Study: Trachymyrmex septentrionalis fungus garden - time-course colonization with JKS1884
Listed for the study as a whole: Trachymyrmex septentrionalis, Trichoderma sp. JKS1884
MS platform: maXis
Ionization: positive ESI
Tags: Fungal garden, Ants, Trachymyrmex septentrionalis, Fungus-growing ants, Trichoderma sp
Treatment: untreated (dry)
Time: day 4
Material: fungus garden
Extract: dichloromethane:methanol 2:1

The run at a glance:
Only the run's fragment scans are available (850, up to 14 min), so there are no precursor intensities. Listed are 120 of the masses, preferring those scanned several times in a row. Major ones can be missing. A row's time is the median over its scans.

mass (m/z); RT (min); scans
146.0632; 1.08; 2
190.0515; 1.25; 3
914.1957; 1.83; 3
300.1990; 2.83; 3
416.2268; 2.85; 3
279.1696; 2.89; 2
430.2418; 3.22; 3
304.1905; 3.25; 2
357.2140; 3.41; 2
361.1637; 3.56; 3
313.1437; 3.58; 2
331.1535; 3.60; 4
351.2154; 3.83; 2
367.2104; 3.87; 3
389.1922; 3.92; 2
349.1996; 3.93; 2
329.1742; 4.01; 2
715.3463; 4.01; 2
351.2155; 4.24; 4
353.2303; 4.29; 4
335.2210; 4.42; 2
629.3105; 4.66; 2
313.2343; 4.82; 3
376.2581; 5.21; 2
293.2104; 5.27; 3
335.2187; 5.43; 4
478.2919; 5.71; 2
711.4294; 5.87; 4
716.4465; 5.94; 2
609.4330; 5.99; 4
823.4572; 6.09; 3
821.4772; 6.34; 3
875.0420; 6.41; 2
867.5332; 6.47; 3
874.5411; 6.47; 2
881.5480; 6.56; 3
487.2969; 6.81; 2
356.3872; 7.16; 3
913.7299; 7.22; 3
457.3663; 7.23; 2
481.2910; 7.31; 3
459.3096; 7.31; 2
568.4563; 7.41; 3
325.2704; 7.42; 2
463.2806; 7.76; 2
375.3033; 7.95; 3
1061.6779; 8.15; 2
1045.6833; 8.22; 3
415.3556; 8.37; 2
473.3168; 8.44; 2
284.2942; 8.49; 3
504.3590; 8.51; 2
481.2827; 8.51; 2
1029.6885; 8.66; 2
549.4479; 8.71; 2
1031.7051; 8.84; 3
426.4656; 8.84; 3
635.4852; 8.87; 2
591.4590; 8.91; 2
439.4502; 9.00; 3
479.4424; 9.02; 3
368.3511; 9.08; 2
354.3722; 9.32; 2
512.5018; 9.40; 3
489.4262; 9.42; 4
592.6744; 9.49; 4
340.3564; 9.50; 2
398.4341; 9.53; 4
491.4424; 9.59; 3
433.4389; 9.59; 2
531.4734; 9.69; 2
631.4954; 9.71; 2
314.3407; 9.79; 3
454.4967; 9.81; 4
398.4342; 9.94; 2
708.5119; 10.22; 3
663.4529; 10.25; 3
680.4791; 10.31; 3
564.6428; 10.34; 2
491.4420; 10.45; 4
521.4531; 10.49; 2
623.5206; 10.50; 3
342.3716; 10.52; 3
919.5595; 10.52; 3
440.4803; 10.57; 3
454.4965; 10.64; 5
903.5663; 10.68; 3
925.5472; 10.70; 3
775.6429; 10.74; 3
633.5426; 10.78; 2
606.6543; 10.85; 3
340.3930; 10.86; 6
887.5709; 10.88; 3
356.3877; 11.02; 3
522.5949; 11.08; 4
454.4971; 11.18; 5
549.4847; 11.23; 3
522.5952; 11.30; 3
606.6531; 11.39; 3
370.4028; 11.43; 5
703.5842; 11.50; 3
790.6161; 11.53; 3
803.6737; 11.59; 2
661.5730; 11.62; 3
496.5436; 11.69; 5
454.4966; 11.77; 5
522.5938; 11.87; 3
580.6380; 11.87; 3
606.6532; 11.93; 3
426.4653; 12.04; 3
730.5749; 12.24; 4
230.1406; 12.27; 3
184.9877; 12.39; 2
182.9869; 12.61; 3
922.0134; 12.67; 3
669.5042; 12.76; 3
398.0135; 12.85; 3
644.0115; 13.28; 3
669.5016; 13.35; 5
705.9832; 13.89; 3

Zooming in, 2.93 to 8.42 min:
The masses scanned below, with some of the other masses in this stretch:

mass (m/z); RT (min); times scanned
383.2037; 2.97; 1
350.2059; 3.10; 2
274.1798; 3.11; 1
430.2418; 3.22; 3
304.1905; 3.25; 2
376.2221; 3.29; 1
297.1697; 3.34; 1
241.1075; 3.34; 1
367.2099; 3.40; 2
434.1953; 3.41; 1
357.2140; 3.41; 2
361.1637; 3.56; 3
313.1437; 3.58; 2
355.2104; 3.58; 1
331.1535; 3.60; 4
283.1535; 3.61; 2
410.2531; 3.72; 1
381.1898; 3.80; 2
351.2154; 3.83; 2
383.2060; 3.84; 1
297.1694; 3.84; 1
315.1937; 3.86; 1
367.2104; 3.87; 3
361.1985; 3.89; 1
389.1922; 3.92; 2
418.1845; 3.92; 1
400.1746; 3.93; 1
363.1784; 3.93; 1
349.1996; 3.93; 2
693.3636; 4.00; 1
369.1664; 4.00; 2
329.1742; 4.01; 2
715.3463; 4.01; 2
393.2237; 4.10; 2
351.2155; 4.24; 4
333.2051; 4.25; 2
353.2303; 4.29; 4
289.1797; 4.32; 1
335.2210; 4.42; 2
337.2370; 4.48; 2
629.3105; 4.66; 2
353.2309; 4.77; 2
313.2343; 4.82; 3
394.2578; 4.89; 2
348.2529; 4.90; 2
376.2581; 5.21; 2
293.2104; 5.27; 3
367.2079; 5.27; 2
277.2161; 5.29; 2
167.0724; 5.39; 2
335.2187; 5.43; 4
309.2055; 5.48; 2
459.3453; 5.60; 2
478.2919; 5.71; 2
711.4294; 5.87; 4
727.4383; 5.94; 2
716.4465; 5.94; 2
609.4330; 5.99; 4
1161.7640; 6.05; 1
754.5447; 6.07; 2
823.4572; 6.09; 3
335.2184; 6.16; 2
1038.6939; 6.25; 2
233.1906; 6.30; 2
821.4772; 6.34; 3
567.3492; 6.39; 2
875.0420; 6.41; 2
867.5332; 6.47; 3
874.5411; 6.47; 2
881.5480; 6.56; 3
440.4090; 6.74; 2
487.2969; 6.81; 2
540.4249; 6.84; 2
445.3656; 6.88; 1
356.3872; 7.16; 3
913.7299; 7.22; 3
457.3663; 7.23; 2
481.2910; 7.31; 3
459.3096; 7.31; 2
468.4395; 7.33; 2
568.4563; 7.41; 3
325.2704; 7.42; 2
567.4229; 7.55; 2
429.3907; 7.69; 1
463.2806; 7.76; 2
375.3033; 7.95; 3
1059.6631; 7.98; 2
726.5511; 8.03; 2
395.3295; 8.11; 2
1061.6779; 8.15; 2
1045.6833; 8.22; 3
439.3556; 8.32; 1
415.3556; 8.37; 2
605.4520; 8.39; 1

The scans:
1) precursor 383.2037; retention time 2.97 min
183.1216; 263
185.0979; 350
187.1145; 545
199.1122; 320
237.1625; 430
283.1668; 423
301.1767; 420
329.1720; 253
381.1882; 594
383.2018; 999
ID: No annotation.

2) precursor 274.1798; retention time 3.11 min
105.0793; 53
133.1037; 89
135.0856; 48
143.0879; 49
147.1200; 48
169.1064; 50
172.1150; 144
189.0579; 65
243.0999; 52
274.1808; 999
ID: Best ion formula, uncertain: C17H24NO2+.

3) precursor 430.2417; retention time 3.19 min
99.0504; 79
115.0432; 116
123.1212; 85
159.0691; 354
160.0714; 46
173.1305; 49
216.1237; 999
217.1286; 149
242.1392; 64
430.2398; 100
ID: [M+H]+ of C21H35NO8, probably COC(=O)CCC(=O)OCCN1C(C)(C)CC(OC(=O)CCC(=O)OC)CC1(C)C.
Candidates for C21H35NO8 [M+H]+, with the chance of each:
  0.75 COC(=O)CCC(=O)OCCN1C(C)(C)CC(OC(=O)CCC(=O)OC)CC1(C)C
  0.25 none of these
Fragment ions:
  115.0432 C8H5N+•
  159.0691 C10H9NO+•
  216.1237 C10H18NO4+
  242.1392 C12H20NO4+

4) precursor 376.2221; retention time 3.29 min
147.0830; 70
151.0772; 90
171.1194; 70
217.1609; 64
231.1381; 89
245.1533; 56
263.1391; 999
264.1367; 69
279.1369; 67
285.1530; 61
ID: Best ion formula, uncertain: C20H30N3O4+.
Candidates for C20H29N3O4 [M+H]+, with the chance of each:
  0.10 Leu-Pro-Phe, CC(C)CC(N)C(=O)N1CCCC1C(=O)NC(Cc1ccccc1)C(=O)O
  0.04 CC(C)CC(N)C(=O)N1CCC(C(=O)NC(C(=O)O)c2ccccc2)CC1
  0.86 none of these
Fragment ions:
  151.0772 C9H11O2+
  217.1609 C15H21O+
  231.1381 C15H19O2+
  263.1391 C14H19N2O3+
  264.1367 C13H18N3O3+
  279.1369 C14H19N2O4+

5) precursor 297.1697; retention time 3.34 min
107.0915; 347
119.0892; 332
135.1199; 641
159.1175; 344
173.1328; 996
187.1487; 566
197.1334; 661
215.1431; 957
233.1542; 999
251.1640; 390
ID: Best ion formula, uncertain: C16H25O5+.
Fragment ions:
  159.1175 C12H15+
  173.1328 C13H17+
  187.1487 C14H19+
  197.1334 C15H17+
  215.1431 C15H19O+
  233.1542 C15H21O2+
  251.1640 C15H23O3+

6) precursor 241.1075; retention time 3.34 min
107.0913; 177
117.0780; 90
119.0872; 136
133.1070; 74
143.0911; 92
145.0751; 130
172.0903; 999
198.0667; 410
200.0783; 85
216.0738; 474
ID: Likely formula C13H12N4O ([M+H]+, ion C13H13N4O+).
Fragment ions:
  119.0872 C9H11+
  198.0667 C11H8N3O+

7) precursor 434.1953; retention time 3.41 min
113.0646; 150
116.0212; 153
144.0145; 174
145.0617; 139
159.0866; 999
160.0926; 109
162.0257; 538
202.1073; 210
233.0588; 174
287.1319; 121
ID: Likely formula C18H31N3O7S ([M+H]+, ion C18H32N3O7S+). Class: Carboxylic acids and derivatives. This scan alone may not settle the call.
Candidates for C18H31N3O7S [M+H]+, with the chance of each:
  0.18 CCCCCC(=O)CCSCC(NC(=O)CCC(N)C(=O)O)C(=O)NCC(=O)O (in silico)
  0.82 none of these
Fragment ions:
  145.0617 C5H9N2O3+
  162.0257 C8H6N2S+•
  202.1073 C9H16NO4+
  233.0588 C8H13N2O4S+
  287.1319 C14H23O4S+

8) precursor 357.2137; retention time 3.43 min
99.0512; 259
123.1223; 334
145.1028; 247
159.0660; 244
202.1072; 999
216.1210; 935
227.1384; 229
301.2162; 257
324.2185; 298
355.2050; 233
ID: Low-mass fragments fit 145.1028 C11H13+.

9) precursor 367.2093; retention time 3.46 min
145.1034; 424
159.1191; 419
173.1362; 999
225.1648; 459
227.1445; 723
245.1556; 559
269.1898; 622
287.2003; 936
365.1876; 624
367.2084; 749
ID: Not annotated.

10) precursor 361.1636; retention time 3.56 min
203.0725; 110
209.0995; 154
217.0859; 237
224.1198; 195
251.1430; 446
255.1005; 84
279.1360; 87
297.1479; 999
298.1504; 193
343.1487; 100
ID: Composition C20H25O6+; not identified further. This scan alone may not settle the call.

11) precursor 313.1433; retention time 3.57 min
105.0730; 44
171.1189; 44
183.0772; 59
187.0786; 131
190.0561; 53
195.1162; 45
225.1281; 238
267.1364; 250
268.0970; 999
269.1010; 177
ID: Likely formula C19H20O4 ([M+H]+, ion C19H21O4+). Some main peaks are unassigned, so the spectrum may be mixed.

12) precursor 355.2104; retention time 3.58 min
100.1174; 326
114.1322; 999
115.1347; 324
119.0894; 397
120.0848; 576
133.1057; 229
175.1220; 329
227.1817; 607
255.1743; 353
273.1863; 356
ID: Likely formula C19H30O6 ([M+H]+, ion C19H31O6+). Some main peaks are unassigned, so the spectrum may be mixed.

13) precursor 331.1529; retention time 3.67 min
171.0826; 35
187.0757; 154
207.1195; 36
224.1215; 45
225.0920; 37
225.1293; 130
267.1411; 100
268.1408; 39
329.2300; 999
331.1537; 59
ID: Best ion formula, uncertain: C19H23O5+. Some main peaks are unassigned, so the spectrum may be mixed.

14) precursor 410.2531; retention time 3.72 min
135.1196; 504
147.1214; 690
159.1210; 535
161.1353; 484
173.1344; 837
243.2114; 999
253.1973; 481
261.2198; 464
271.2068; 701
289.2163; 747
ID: Best ion formula, uncertain: C22H36NO6+.

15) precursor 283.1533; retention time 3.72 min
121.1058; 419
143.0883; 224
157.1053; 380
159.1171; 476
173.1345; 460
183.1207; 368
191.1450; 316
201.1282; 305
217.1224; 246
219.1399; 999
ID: Likely formula C15H22O5 ([M+H]+, ion C15H23O5+). Some main peaks are unassigned, so the spectrum may be mixed.

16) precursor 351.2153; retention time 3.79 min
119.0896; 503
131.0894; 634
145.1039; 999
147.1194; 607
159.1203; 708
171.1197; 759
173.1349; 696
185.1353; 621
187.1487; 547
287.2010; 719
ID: Composition C20H31O5+; not identified further. Some main peaks are unassigned, so the spectrum may be mixed.

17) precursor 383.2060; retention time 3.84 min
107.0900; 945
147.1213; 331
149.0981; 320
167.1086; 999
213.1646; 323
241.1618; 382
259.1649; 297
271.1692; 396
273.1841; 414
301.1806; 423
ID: Low-mass fragments fit 167.1086 C10H15O2+.

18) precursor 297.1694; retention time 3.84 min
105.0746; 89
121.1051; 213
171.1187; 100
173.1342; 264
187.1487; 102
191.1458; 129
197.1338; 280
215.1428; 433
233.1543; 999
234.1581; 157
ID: Likely formula C16H24O5 ([M+H]+, ion C16H25O5+).
Fragment ions:
  171.1187 C13H15+
  173.1342 C13H17+
  187.1487 C14H19+
  197.1338 C15H17+
  215.1428 C15H19O+
  233.1543 C15H21O2+

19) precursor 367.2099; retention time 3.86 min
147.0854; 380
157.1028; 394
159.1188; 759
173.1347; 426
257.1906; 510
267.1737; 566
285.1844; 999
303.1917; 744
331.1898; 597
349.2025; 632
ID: Composition C20H31O6+; not identified further. This scan alone may not settle the call.

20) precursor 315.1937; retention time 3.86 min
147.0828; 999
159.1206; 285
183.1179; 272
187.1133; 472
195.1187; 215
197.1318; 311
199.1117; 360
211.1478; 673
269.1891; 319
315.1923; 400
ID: Best ion formula, uncertain: C20H27O3+.

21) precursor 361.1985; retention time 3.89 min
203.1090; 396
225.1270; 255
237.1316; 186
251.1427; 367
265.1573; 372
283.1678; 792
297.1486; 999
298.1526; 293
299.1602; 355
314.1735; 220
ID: Best ion formula, uncertain: C19H30NaO5+. This scan alone may not settle the call.
Fragment ions:
  203.1090 C13H15O2+
  225.1270 C14H18NaO+
  283.1678 C17H24NaO2+

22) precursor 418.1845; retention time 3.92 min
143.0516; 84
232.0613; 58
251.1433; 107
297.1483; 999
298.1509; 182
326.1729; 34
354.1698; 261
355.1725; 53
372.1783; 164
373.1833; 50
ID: Best ion formula, uncertain: C22H28NO7+. This scan alone may not settle the call.
Fragment ions:
  232.0613 C12H10NO4+
  251.1433 C18H19O+
  297.1483 C19H21O3+

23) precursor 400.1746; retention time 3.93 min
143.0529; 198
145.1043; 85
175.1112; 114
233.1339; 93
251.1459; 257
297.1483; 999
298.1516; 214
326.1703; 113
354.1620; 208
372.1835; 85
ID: Best ion formula, uncertain: C22H26NO6+.
Fragment ions:
  233.1339 C18H17+
  251.1459 C18H19O+
  297.1483 C19H21O3+
  372.1835 C21H26NO5+

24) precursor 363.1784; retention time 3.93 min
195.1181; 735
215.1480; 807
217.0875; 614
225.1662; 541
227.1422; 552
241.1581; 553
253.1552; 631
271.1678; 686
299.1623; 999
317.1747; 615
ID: Composition C20H27O6+; not identified further. This scan alone may not settle the call.

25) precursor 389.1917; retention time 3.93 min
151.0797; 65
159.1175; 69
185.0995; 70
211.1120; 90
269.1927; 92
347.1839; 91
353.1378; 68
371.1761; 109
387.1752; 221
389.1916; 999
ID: Losses from the precursor: C2H2O to 347.1839. Low-mass fragments fit 159.1175 C12H15+.

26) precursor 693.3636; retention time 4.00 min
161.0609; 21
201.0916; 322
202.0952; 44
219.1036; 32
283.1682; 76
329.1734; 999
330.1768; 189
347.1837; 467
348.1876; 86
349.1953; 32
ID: Best ion formula, uncertain: C40H53O10+. Another ion of the same compound would help confirm this.

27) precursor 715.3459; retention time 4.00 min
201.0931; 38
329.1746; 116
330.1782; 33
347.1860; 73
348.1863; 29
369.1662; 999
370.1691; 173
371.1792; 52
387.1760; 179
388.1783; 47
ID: Best ion formula, uncertain: C40H52NaO10+.
Fragment ions:
  369.1662 C29H21+

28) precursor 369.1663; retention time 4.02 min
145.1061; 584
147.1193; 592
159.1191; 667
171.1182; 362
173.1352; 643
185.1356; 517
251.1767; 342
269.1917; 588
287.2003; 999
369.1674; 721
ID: Composition C20H26NaO5+; not identified further. This scan alone may not settle the call. Some main peaks are unassigned, so the spectrum may be mixed.

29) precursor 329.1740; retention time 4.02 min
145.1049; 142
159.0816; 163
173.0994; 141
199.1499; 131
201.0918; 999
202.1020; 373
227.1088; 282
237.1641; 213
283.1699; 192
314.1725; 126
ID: Likely formula C20H24O4 ([M+H]+, ion C20H25O4+).
Fragment ions:
  159.0816 C11H11O+
  199.1499 C15H19+
  201.0918 C13H13O2+
  227.1088 C15H15O2+
  237.1641 C18H21+
  283.1699 C19H23O2+

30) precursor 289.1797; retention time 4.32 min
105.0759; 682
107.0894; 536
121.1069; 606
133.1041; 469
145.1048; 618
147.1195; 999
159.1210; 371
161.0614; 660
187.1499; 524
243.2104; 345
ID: Best ion formula, uncertain: C18H25O3+. Some main peaks are unassigned, so the spectrum may be mixed.

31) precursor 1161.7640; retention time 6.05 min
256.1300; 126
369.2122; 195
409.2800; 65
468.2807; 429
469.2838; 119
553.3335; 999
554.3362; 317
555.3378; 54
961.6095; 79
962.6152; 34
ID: Level 3: C57H100N12O13 | [M+H]+ | Trichodermide D or isomer | CC(C)CC(NC(=O)C(NC(=O)C1CCCN1C(=O)C(C)(C)NC(=O)C(NC(=O)C(NC(=O)C(CCC(N)=O)NC(=O)C(C)(C)NC(C)=O)C(C)CC)C(C)C)C(C)CC)C(=O)NC(C)(C)C(=O)N1CCCC1C(=O)NC(CO)C(C)C. Compound class: Organic acids and derivatives / Carboxylic acids and derivatives.

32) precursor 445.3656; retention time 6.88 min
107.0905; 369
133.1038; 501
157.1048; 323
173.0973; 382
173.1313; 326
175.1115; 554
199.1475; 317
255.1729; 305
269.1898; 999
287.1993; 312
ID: Best ion formula, uncertain: C29H49O3+. Some main peaks are unassigned, so the spectrum may be mixed.

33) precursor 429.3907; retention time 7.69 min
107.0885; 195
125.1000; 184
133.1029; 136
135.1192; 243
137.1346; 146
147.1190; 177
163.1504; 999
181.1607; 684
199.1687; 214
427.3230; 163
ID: Low-mass fragments fit 133.1029 C10H13+.

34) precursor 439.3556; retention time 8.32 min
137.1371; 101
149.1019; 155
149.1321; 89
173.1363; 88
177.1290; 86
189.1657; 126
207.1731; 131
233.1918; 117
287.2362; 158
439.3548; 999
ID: Unknown.

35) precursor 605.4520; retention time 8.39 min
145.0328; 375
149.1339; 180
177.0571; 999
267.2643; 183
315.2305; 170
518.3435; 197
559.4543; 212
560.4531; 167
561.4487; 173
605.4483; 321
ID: Best ion formula, uncertain: C40H61O4+. This scan alone may not settle the call. Some main peaks are unassigned, so the spectrum may be mixed.

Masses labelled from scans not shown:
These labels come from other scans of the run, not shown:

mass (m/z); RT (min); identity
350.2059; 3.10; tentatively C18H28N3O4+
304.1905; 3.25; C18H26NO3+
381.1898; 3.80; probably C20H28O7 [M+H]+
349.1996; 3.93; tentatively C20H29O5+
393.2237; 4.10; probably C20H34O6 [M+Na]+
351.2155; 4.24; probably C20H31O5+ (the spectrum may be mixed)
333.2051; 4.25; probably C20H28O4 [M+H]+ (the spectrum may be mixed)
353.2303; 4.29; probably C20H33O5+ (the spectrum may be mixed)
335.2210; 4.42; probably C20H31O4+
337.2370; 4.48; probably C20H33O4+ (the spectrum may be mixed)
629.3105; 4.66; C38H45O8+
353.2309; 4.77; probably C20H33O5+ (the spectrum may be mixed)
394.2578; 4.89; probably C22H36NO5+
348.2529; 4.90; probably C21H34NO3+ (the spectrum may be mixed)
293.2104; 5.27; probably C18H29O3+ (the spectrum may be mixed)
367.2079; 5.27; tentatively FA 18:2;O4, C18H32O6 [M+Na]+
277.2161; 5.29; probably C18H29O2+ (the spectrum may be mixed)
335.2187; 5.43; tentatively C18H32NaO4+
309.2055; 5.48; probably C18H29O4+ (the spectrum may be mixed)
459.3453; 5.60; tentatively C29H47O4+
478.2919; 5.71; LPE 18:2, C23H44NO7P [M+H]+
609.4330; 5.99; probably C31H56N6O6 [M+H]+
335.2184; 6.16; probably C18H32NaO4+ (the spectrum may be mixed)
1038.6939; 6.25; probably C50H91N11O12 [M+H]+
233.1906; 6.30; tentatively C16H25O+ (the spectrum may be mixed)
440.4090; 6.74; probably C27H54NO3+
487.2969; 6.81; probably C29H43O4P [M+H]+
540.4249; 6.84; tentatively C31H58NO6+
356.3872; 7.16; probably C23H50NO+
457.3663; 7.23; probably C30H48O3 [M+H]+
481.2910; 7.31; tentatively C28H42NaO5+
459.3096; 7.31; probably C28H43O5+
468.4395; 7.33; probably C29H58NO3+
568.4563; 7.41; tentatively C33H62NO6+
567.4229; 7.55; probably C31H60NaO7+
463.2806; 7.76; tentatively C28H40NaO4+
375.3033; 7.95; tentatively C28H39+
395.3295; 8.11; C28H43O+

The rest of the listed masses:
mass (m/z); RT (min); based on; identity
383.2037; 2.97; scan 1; unknown
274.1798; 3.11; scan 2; tentatively C17H24NO2+
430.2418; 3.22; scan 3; likely COC(=O)CCC(=O)OCCN1C(C)(C)CC(OC(=O)CCC(=O)OC)CC1(C)C, C21H35NO8 [M+H]+, usually a lab contaminant
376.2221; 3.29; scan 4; tentatively C20H30N3O4+
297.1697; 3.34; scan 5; tentatively C16H25O5+
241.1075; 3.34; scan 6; probably C13H12N4O [M+H]+
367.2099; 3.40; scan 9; unknown
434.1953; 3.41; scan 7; probably C18H31N3O7S [M+H]+
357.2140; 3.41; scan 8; unknown
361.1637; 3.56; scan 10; probably C20H25O6+
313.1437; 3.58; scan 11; probably C19H20O4 [M+H]+ (the spectrum may be mixed)
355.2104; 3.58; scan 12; probably C19H30O6 [M+H]+ (the spectrum may be mixed)
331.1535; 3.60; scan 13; tentatively C19H23O5+ (the spectrum may be mixed)
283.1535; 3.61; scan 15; probably C15H22O5 [M+H]+ (the spectrum may be mixed)
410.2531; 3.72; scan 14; tentatively C22H36NO6+
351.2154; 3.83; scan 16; probably C20H31O5+ (the spectrum may be mixed)
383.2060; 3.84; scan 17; unknown
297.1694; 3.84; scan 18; probably C16H24O5 [M+H]+
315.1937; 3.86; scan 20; tentatively C20H27O3+
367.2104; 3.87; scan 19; probably C20H31O6+
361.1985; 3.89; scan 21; tentatively C19H30NaO5+
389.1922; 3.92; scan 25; unknown
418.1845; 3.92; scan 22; tentatively C22H28NO7+
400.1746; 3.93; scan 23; tentatively C22H26NO6+
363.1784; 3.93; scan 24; probably C20H27O6+
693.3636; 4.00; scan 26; tentatively C40H53O10+
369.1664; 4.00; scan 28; probably C20H26NaO5+ (the spectrum may be mixed)
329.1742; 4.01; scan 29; probably C20H24O4 [M+H]+
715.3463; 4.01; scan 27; tentatively C40H52NaO10+
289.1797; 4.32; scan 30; tentatively C18H25O3+ (the spectrum may be mixed)
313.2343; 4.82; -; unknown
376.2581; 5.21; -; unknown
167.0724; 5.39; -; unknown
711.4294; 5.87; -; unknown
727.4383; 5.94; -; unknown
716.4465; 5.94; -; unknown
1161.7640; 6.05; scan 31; tentatively Trichodermide D or an isomer, C57H100N12O13 [M+H]+
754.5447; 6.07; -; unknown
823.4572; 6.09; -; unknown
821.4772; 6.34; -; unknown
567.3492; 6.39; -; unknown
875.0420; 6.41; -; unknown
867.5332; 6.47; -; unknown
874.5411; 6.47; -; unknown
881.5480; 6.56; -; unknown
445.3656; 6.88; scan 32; tentatively C29H49O3+ (the spectrum may be mixed)
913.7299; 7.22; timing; probably [2M+H]+ of the molecule that gives 457.3663 (C30H48O3)
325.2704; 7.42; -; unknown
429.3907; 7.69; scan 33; unknown
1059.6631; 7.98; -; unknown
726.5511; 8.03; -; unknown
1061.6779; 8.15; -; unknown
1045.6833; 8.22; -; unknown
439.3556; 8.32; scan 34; unknown
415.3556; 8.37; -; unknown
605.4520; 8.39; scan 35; tentatively C40H61O4+ (the spectrum may be mixed)

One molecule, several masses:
- At 7.23 min, 2 masses probably come from one molecule, C30H48O3: 457.3663 [M+H]+ and 913.7299 [2M+H]+.